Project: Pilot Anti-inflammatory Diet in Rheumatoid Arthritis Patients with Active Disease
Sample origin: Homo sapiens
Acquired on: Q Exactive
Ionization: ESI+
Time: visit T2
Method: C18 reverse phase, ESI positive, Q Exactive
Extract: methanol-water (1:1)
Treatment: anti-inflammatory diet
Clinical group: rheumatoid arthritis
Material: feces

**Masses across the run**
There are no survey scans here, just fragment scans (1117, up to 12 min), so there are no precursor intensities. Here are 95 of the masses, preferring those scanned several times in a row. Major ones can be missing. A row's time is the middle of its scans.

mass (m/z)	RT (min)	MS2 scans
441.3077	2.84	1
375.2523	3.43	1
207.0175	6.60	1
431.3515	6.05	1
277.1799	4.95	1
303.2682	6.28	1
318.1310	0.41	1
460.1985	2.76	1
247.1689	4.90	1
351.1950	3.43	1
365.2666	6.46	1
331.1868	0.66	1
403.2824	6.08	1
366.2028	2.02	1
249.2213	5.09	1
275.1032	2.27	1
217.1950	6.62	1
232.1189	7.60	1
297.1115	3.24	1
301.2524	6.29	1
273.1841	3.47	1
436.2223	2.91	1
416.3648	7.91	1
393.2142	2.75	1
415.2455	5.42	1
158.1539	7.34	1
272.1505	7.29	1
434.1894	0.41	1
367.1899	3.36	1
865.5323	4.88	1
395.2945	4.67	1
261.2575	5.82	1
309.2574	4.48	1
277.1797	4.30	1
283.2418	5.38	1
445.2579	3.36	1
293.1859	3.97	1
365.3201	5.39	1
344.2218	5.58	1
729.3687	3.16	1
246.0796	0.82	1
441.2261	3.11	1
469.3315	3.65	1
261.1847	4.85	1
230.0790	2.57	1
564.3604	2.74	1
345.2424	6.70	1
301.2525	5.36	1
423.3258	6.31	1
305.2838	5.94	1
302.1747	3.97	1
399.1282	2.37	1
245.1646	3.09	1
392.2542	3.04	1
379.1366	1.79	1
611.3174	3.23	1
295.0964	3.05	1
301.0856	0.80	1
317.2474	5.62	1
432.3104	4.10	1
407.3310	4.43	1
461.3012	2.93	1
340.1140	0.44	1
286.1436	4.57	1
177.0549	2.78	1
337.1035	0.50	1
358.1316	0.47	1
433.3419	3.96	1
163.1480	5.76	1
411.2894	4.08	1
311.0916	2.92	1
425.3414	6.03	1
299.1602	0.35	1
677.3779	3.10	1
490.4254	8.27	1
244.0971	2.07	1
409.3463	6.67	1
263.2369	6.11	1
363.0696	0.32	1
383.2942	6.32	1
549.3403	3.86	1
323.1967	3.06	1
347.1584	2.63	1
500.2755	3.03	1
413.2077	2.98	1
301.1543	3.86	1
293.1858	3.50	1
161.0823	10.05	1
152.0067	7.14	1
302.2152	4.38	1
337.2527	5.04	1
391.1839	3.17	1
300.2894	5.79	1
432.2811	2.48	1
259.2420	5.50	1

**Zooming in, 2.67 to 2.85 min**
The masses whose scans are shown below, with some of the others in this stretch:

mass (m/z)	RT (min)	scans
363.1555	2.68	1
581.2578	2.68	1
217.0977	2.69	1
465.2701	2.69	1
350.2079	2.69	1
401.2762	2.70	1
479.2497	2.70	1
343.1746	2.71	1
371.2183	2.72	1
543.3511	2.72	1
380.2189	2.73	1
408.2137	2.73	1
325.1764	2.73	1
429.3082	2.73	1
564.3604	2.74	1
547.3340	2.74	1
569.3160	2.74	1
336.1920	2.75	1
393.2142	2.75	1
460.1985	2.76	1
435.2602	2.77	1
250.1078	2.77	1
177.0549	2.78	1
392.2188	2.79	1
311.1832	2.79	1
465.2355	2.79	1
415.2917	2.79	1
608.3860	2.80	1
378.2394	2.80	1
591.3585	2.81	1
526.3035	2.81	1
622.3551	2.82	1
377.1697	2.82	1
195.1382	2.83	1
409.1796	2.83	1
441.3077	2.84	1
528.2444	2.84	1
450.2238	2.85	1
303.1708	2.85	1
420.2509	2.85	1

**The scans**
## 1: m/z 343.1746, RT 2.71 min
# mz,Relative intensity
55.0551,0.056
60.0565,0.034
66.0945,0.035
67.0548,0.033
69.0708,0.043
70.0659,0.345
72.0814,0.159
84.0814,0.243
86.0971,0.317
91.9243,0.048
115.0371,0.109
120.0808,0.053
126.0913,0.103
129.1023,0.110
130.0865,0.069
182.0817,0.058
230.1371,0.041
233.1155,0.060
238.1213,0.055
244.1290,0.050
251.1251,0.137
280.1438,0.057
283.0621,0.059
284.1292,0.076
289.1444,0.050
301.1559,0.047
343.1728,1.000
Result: Mass differences fit 3 H2O to 289.1444. Low-mass fragments fit 130.0865 C6H12NO2+, 129.1023 C6H13N2O+, 126.0913 C7H12NO+, 120.0808 C8H10N+, 86.0971 C5H12N+, 84.0814 C5H10N+, 72.0814 C4H10N+, 67.0548 C5H7+. Formula: undetermined. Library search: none.

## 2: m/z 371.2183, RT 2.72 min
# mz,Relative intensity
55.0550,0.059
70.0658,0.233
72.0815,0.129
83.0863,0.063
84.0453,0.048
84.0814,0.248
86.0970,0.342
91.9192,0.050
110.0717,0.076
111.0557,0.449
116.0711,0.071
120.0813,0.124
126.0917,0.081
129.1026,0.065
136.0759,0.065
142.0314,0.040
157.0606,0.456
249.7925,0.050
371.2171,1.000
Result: Low-mass fragments fit 157.0606 C6H9N2O3+, 136.0759 C8H10NO+, 129.1026 C6H13N2O+, 126.0917 C7H12NO+, 120.0813 C8H10N+, 116.0711 C5H10NO2+, 111.0557 C5H7N2O+, 110.0717 C5H8N3+, 86.0970 C5H12N+, 84.0814 C5H10N+, 83.0863 C6H11+, 72.0815 C4H10N+, 70.0658 C4H8N+. Formula: undetermined. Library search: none.

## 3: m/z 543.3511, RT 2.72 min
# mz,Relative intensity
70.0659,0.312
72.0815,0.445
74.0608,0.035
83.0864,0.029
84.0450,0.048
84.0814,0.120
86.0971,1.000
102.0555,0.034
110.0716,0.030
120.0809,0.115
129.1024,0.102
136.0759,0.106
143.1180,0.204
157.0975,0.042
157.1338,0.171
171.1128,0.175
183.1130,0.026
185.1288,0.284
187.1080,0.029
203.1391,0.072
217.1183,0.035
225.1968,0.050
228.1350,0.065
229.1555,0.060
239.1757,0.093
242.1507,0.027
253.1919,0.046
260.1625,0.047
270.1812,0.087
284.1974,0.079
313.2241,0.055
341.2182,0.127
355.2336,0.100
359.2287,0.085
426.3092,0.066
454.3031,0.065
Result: Low-mass fragments fit 157.1338 C8H17N2O+, 143.1180 C7H15N2O+, 136.0759 C8H10NO+, 129.1024 C6H13N2O+, 120.0809 C8H10N+, 86.0971 C5H12N+, 84.0814 C5H10N+, 72.0815 C4H10N+. Formula: undetermined. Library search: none.

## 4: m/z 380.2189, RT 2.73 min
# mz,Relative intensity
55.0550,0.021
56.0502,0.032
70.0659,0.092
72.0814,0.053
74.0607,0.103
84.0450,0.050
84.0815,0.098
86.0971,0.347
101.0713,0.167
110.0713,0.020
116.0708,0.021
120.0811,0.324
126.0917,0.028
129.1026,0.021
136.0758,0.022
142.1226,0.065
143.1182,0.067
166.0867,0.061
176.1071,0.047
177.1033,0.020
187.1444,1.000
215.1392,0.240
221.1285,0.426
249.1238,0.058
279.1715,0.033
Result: Likely formula C19H29N3O5 ([M+H]+, ion C19H30N3O5+). Estimated probability 0.99. Class: Polypeptides.
Possible structures for C19H29N3O5 [M+H]+ (probability):
  Thr-Phe-Ile, CCC(C)C(NC(=O)C(Cc1ccccc1)NC(=O)C(N)C(C)O)C(=O)O (16%)
  Thr-Phe-Leu, CC(C)CC(NC(=O)C(Cc1ccccc1)NC(=O)C(N)C(C)O)C(=O)O (5%)
  not listed (79%)
Annotated peaks:
  70.0659 = C4H8N+
  72.0814 = C4H10N+
  74.0607 = C3H8NO+
  84.0450 = C4H6NO+
  84.0815 = C5H10N+
  86.0971 = C5H12N+
  101.0713 = C4H9N2O+
  120.0811 = C8H10N+
  142.1226 = C8H16NO+
  143.1182 = C7H15N2O+
  166.0867 = C9H12NO2+
  176.1071 = C11H14NO+
  187.1444 = C9H19N2O2+
  215.1392 = C10H19N2O3+
  221.1285 = C12H17N2O2+
  249.1238 = C13H17N2O3+

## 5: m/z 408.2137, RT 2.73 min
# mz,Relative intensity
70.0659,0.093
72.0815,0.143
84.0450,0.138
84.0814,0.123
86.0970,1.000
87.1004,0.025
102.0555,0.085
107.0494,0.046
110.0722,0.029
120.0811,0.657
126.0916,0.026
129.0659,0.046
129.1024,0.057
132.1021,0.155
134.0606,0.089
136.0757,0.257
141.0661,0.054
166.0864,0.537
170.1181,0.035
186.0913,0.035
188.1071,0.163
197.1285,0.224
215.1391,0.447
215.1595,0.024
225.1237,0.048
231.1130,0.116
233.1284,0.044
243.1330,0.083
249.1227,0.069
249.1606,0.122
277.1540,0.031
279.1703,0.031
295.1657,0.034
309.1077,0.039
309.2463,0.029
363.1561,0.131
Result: Tentatively Glu-Ile-Phe, CCC(C)C(NC(=O)C(N)CCC(=O)O)C(=O)NC(Cc1ccccc1)C(=O)O or a related isomer (C20H29N3O6, [M+H]+). Estimated probability 0.52. Class: Polypeptides.
Possible structures for C20H29N3O6 [M+H]+ (probability):
  Glu-Ile-Phe, CCC(C)C(NC(=O)C(N)CCC(=O)O)C(=O)NC(Cc1ccccc1)C(=O)O (14%)
  Glu-Leu-Phe, CC(C)CC(NC(=O)C(N)CCC(=O)O)C(=O)NC(Cc1ccccc1)C(=O)O (3%)
  not listed (83%)
Annotated peaks:
  70.0659 = C4H8N+
  72.0815 = C4H10N+
  84.0450 = C4H6NO+
  84.0814 = C5H10N+
  86.0970 = C5H12N+
  102.0555 = C4H8NO2+
  107.0494 = C7H7O+
  120.0811 = C8H10N+
  129.0659 = C5H9N2O2+
  129.1024 = C6H13N2O+
  132.1021 = C6H14NO2+
  134.0606 = C8H8NO+
  136.0757 = C8H10NO+
  141.0661 = C6H9N2O2+
  166.0864 = C9H12NO2+
  188.1071 = C12H14NO+
  197.1285 = C10H17N2O2+
  215.1391 = C10H19N2O3+
  225.1237 = C11H17N2O3+
  231.1130 = C13H15N2O2+
  233.1284 = C13H17N2O2+
  249.1606 = C14H21N2O2+
  363.1561 = C18H23N2O6+ loss of C2H7N

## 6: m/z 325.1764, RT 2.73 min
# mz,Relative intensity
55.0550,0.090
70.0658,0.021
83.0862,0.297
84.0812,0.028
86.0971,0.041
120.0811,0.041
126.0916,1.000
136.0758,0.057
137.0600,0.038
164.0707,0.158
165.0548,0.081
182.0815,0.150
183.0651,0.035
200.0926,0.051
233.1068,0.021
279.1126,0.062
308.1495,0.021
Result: Best ion formula, uncertain: C16H25N2O5+. Estimated probability 0.58.
Annotated peaks:
  55.0550 = C4H7+
  83.0862 = C6H11+
  86.0971 = C5H12N+
  120.0811 = C8H10N+
  126.0916 = C7H12NO+
  136.0758 = C8H10NO+
  164.0707 = C9H10NO2+
  165.0548 = C9H9O3+
  182.0815 = C9H12NO3+
  200.0926 = C9H14NO4+

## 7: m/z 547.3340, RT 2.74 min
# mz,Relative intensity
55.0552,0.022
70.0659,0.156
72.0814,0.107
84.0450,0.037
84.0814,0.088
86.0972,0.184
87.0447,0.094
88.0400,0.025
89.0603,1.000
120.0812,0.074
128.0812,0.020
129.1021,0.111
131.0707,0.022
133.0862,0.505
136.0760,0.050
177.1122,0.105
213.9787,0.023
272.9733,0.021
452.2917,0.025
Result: Low-mass fragments fit 136.0760 C8H10NO+, 133.0862 C6H13O3+, 120.0812 C8H10N+, 89.0603 C4H9O2+, 87.0447 C4H7O2+, 86.0972 C5H12N+, 84.0814 C5H10N+, 72.0814 C4H10N+, 70.0659 C4H8N+. Formula: undetermined. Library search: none.

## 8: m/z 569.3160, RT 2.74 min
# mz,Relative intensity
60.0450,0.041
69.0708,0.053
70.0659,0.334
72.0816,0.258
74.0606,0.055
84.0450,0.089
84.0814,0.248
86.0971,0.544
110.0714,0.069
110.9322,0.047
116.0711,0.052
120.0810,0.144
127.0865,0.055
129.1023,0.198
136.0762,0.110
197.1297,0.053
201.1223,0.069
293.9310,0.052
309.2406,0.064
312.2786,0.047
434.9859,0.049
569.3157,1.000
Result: Low-mass fragments fit 136.0762 C8H10NO+, 129.1023 C6H13N2O+, 127.0865 C6H11N2O+, 120.0810 C8H10N+, 116.0711 C5H10NO2+, 110.0714 C5H8N3+, 86.0971 C5H12N+, 84.0814 C5H10N+, 84.0450 C4H6NO+, 74.0606 C3H8NO+, 60.0450 C2H6NO+. Formula: undetermined. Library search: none.

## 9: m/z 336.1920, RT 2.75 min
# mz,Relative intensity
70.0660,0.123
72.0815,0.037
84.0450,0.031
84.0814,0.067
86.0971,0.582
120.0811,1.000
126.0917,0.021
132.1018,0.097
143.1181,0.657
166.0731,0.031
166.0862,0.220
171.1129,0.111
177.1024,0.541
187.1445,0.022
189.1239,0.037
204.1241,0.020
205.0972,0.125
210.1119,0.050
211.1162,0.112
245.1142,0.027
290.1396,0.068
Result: Tentatively Gly-Leu-Phe, CC(C)CC(NC(=O)CN)C(=O)NC(Cc1ccccc1)C(=O)O or a related isomer (C17H25N3O4, [M+H]+). Estimated probability 0.52.
Possible structures for C17H25N3O4 [M+H]+ (probability):
  Gly-Leu-Phe, CC(C)CC(NC(=O)CN)C(=O)NC(Cc1ccccc1)C(=O)O (29%)
  Gly-Phe-Leu, CC(C)CC(NC(=O)C(Cc1ccccc1)NC(=O)CN)C(=O)O (5%)
  Gly-Phe-Ile, CCC(C)C(NC(=O)C(Cc1ccccc1)NC(=O)CN)C(=O)O (5%)
  Gly-Ile-Phe, CCC(C)C(NC(=O)CN)C(=O)NC(Cc1ccccc1)C(=O)O (5%)
  not listed (56%)
Annotated peaks:
  70.0660 = C4H8N+
  84.0814 = C5H10N+
  86.0971 = C5H12N+
  120.0811 = C8H10N+
  132.1018 = C6H14NO2+
  143.1181 = C7H15N2O+
  166.0862 = C9H12NO2+
  171.1129 = C8H15N2O2+
  177.1024 = C10H13N2O+
  205.0972 = C11H13N2O2+
  290.1396 = C16H20NO4+ loss of CH6N2

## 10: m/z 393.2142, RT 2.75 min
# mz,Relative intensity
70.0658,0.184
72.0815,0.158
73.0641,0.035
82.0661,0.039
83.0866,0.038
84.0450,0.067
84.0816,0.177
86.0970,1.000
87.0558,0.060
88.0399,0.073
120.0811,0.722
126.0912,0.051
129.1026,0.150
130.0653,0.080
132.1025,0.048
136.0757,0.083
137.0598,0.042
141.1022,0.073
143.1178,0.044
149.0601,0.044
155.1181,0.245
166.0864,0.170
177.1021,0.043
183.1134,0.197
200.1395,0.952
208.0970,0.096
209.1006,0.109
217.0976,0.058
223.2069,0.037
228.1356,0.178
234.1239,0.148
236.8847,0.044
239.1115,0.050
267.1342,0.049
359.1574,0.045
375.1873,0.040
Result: Tentatively Asn-Ile-Phe, CCC(C)C(NC(=O)C(N)CC(N)=O)C(=O)NC(Cc1ccccc1)C(=O)O or a related isomer (C19H28N4O5, [M+H]+). Estimated probability 0.52. Class: Polypeptides.
Possible structures for C19H28N4O5 [M+H]+ (probability):
  Asn-Ile-Phe, CCC(C)C(NC(=O)C(N)CC(N)=O)C(=O)NC(Cc1ccccc1)C(=O)O (9%)
  Asn-Leu-Phe, CC(C)CC(NC(=O)C(N)CC(N)=O)C(=O)NC(Cc1ccccc1)C(=O)O (8%)
  not listed (83%)
Annotated peaks:
  70.0658 = C4H8N+
  72.0815 = C4H10N+
  84.0450 = C4H6NO+
  84.0816 = C5H10N+
  86.0970 = C5H12N+
  87.0558 = C3H7N2O+
  88.0399 = C3H6NO2+
  120.0811 = C8H10N+
  126.0912 = C7H12NO+
  129.1026 = C6H13N2O+
  130.0653 = C9H8N+
  132.1025 = C6H14NO2+
  136.0757 = C8H10NO+
  137.0598 = C8H9O2+
  141.1022 = C7H13N2O+
  143.1178 = C7H15N2O+
  149.0601 = C9H9O2+
  155.1181 = C8H15N2O+
  166.0864 = C9H12NO2+
  177.1021 = C10H13N2O+
  183.1134 = C9H15N2O2+
  200.1395 = C9H18N3O2+
  208.0970 = C11H14NO3+
  217.0976 = C12H13N2O2+
  228.1356 = C10H18N3O3+
  234.1239 = C12H16N3O2+
  267.1342 = C13H19N2O4+

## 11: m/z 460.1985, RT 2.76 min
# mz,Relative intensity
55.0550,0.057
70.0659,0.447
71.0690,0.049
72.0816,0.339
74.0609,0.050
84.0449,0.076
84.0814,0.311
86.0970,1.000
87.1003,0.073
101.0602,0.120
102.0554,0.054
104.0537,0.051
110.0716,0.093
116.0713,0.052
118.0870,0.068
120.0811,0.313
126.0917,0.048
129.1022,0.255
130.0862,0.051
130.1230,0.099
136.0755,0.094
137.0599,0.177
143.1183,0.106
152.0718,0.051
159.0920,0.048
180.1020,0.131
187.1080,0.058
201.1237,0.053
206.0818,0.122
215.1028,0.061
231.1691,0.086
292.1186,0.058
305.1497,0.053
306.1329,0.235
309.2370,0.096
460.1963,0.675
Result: Low-mass fragments fit 143.1183 C7H15N2O+, 130.1230 C7H16NO+, 130.0862 C6H12NO2+, 129.1022 C6H13N2O+, 120.0811 C8H10N+, 118.0870 C5H12NO2+, 116.0713 C5H10NO2+, 110.0716 C5H8N3+, 102.0554 C4H8NO2+, 101.0602 C5H9O2+, 86.0970 C5H12N+, 84.0814 C5H10N+, 84.0449 C4H6NO+, 70.0659 C4H8N+. Formula: undetermined. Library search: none.

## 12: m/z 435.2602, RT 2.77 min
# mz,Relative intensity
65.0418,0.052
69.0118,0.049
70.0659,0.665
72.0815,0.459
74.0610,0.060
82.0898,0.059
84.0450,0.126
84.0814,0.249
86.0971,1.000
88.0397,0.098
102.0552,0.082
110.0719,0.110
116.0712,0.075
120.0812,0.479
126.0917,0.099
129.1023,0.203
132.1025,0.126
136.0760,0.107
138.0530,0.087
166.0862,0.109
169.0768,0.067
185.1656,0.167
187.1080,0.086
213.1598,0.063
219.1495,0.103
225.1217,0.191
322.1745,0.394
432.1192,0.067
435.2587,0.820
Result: Best ion formula, uncertain: C22H35N4O5+. This ion alone may not settle the call. Estimated probability 0.63.
Annotated peaks:
  70.0659 = C4H8N+
  72.0815 = C4H10N+
  74.0610 = C3H8NO+
  84.0450 = C4H6NO+
  84.0814 = C5H10N+
  86.0971 = C5H12N+
  88.0397 = C3H6NO2+
  102.0552 = C4H8NO2+
  110.0719 = C5H8N3+
  116.0712 = C5H10NO2+
  120.0812 = C8H10N+
  126.0917 = C7H12NO+
  129.1023 = C6H13N2O+
  132.1025 = C6H14NO2+
  136.0760 = C8H10NO+
  166.0862 = C9H12NO2+
  169.0768 = C11H9N2+
  185.1656 = C10H21N2O+
  187.1080 = C8H15N2O3+
  213.1598 = C11H21N2O2+
  219.1495 = C13H19N2O+
  435.2587 = precursor

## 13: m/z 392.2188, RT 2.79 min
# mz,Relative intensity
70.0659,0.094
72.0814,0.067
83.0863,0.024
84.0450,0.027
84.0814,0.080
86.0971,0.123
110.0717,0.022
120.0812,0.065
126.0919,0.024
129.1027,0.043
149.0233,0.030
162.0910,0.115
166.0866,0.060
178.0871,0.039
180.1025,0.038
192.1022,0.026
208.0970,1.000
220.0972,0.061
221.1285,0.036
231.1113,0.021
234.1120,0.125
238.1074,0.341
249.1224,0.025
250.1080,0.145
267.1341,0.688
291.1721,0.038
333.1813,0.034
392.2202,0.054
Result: Best ion formula, uncertain: C20H30N3O5+. A better scan would help confirm this. Estimated probability 0.65.
Annotated peaks:
  70.0659 = C4H8N+
  72.0814 = C4H10N+
  84.0814 = C5H10N+
  86.0971 = C5H12N+
  120.0812 = C8H10N+
  129.1027 = C6H13N2O+
  162.0910 = C10H12NO+
  166.0866 = C9H12NO2+
  208.0970 = C11H14NO3+
  220.0972 = C12H14NO3+
  234.1120 = C13H16NO3+
  238.1074 = C12H16NO4+
  250.1080 = C13H16NO4+
  267.1341 = C13H19N2O4+
  392.2202 = precursor

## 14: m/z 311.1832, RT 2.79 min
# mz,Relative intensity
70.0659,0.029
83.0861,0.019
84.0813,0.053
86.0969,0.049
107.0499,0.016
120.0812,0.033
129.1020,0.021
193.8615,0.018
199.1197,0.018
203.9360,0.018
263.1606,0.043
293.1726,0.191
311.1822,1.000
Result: Mass differences fit H2O to 293.1726. Low-mass fragments fit 120.0812 C8H10N+, 107.0499 C7H7O+, 86.0969 C5H12N+, 84.0813 C5H10N+, 83.0861 C6H11+, 70.0659 C4H8N+. Formula: undetermined. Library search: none.

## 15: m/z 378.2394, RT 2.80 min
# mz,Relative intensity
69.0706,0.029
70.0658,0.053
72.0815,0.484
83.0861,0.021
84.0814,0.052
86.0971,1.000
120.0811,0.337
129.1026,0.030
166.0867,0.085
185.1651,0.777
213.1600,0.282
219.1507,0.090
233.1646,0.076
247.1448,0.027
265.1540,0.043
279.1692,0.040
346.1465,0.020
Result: Likely formula C20H31N3O4 ([M+H]+, ion C20H32N3O4+). Estimated probability 0.99. Class: Polypeptides.
Possible structures for C20H31N3O4 [M+H]+ (probability):
  Val-Leu-Phe, CC(C)CC(NC(=O)C(N)C(C)C)C(=O)NC(Cc1ccccc1)C(=O)O (19%)
  Val-Ile-Phe, CCC(C)C(NC(=O)C(N)C(C)C)C(=O)NC(Cc1ccccc1)C(=O)O (8%)
  not listed (73%)
Annotated peaks:
  70.0658 = C4H8N+
  72.0815 = C4H10N+
  84.0814 = C5H10N+
  86.0971 = C5H12N+
  120.0811 = C8H10N+
  166.0867 = C9H12NO2+
  185.1651 = C10H21N2O+
  213.1600 = C11H21N2O2+
  233.1646 = C14H21N2O+

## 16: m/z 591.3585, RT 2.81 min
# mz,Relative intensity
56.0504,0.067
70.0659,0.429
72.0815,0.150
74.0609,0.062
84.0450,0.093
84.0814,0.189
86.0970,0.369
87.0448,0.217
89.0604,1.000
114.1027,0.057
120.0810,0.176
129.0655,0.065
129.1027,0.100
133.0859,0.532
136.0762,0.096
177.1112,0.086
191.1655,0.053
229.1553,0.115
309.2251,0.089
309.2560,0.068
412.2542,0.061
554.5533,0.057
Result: Low-mass fragments fit 136.0762 C8H10NO+, 133.0859 C6H13O3+, 129.1027 C6H13N2O+, 120.0810 C8H10N+, 114.1027 C5H12N3+, 89.0604 C4H9O2+, 87.0448 C4H7O2+, 86.0970 C5H12N+, 84.0814 C5H10N+, 84.0450 C4H6NO+, 72.0815 C4H10N+. Formula: undetermined. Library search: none.

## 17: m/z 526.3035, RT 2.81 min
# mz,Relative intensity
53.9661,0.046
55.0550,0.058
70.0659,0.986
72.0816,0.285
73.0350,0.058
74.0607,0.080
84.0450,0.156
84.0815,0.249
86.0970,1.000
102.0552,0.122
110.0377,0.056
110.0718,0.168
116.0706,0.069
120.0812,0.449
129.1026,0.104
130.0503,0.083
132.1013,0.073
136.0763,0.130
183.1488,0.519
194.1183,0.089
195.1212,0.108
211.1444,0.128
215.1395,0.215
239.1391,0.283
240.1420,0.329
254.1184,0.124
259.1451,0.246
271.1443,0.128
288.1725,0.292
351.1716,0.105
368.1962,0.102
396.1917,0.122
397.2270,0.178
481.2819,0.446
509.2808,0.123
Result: Mass differences fit CH3NO to 481.2819. Low-mass fragments fit 136.0763 C8H10NO+, 130.0503 C5H8NO3+, 129.1026 C6H13N2O+, 120.0812 C8H10N+, 116.0706 C5H10NO2+, 110.0718 C5H8N3+, 102.0552 C4H8NO2+, 86.0970 C5H12N+, 84.0815 C5H10N+, 84.0450 C4H6NO+, 74.0607 C3H8NO+, 70.0659 C4H8N+. Candidate ion formulas, none certain: C28H40N5O5+ 0.08. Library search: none.

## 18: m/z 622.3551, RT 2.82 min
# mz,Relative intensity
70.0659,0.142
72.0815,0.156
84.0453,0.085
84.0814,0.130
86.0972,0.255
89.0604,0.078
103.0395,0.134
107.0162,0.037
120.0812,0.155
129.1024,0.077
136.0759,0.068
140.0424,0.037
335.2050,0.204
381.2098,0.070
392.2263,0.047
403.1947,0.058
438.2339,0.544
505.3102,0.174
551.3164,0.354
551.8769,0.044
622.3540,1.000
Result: Likely formula C27H49N7O8 ([M+Na]+, ion C27H49N7NaO8+). This ion alone may not settle the call. Estimated probability 0.84.
Annotated peaks:
  70.0659 = C4H8N+
  72.0815 = C4H10N+
  84.0453 = C4H6NO+
  84.0814 = C5H10N+
  86.0972 = C5H12N+
  103.0395 = C4H7O3+
  120.0812 = C8H10N+
  129.1024 = C6H13N2O+
  136.0759 = C8H10NO+
  381.2098 = C13H29N6O7+
  438.2339 = C18H33N5NaO6+
  505.3102 = C23H42N6NaO5+
  551.3164 = C24H44N6NaO7+ loss of C3H5NO
  622.3540 = precursor

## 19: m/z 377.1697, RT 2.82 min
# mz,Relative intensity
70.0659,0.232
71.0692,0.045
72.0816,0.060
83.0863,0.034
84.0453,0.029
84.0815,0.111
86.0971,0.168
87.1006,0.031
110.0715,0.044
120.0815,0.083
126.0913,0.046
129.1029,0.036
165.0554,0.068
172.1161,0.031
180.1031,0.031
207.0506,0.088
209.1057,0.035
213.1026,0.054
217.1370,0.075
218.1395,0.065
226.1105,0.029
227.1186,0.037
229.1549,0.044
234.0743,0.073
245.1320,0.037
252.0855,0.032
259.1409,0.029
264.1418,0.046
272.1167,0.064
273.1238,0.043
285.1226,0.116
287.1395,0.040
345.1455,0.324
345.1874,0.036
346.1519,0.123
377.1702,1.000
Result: Mass differences fit CH4O to 345.1455. Low-mass fragments fit 129.1029 C6H13N2O+, 126.0913 C7H12NO+, 120.0815 C8H10N+, 110.0715 C5H8N3+, 86.0971 C5H12N+, 84.0815 C5H10N+. Formula: undetermined. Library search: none.

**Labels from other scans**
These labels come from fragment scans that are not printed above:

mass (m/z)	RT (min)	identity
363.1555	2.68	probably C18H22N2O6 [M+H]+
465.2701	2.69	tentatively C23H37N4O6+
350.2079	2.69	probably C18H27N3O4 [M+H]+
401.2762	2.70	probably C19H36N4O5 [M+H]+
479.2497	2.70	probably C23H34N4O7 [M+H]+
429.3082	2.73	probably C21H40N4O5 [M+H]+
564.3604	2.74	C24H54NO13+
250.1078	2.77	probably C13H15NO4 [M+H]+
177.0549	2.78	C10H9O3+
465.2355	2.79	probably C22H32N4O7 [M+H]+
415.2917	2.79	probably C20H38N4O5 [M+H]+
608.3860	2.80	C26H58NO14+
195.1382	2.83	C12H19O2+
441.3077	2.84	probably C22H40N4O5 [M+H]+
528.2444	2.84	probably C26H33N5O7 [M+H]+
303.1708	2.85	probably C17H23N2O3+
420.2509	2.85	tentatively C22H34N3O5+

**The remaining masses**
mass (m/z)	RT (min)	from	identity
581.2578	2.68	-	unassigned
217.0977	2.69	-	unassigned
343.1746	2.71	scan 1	unassigned
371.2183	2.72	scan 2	unassigned
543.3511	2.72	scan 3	unassigned
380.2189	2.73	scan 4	probably C19H29N3O5 [M+H]+
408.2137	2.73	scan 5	tentatively Glu-Ile-Phe or an isomer, C20H29N3O6 [M+H]+
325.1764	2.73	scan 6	tentatively C16H25N2O5+
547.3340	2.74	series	likely a PEG-type polymer or detergent, one of a series 44.026 Da apart in neutral mass
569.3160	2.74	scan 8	unassigned
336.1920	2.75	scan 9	tentatively Gly-Leu-Phe or an isomer, C17H25N3O4 [M+H]+
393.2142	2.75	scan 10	tentatively Asn-Ile-Phe or an isomer, C19H28N4O5 [M+H]+
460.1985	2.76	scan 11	unassigned
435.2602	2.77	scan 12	tentatively C22H35N4O5+
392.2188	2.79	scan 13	tentatively C20H30N3O5+
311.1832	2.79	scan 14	unassigned
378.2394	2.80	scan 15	probably C20H31N3O4 [M+H]+
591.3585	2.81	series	likely a PEG-type polymer or detergent, one of a series 44.026 Da apart in neutral mass
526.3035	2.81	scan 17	unassigned
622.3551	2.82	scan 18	probably C27H49N7O8 [M+Na]+
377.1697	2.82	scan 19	unassigned
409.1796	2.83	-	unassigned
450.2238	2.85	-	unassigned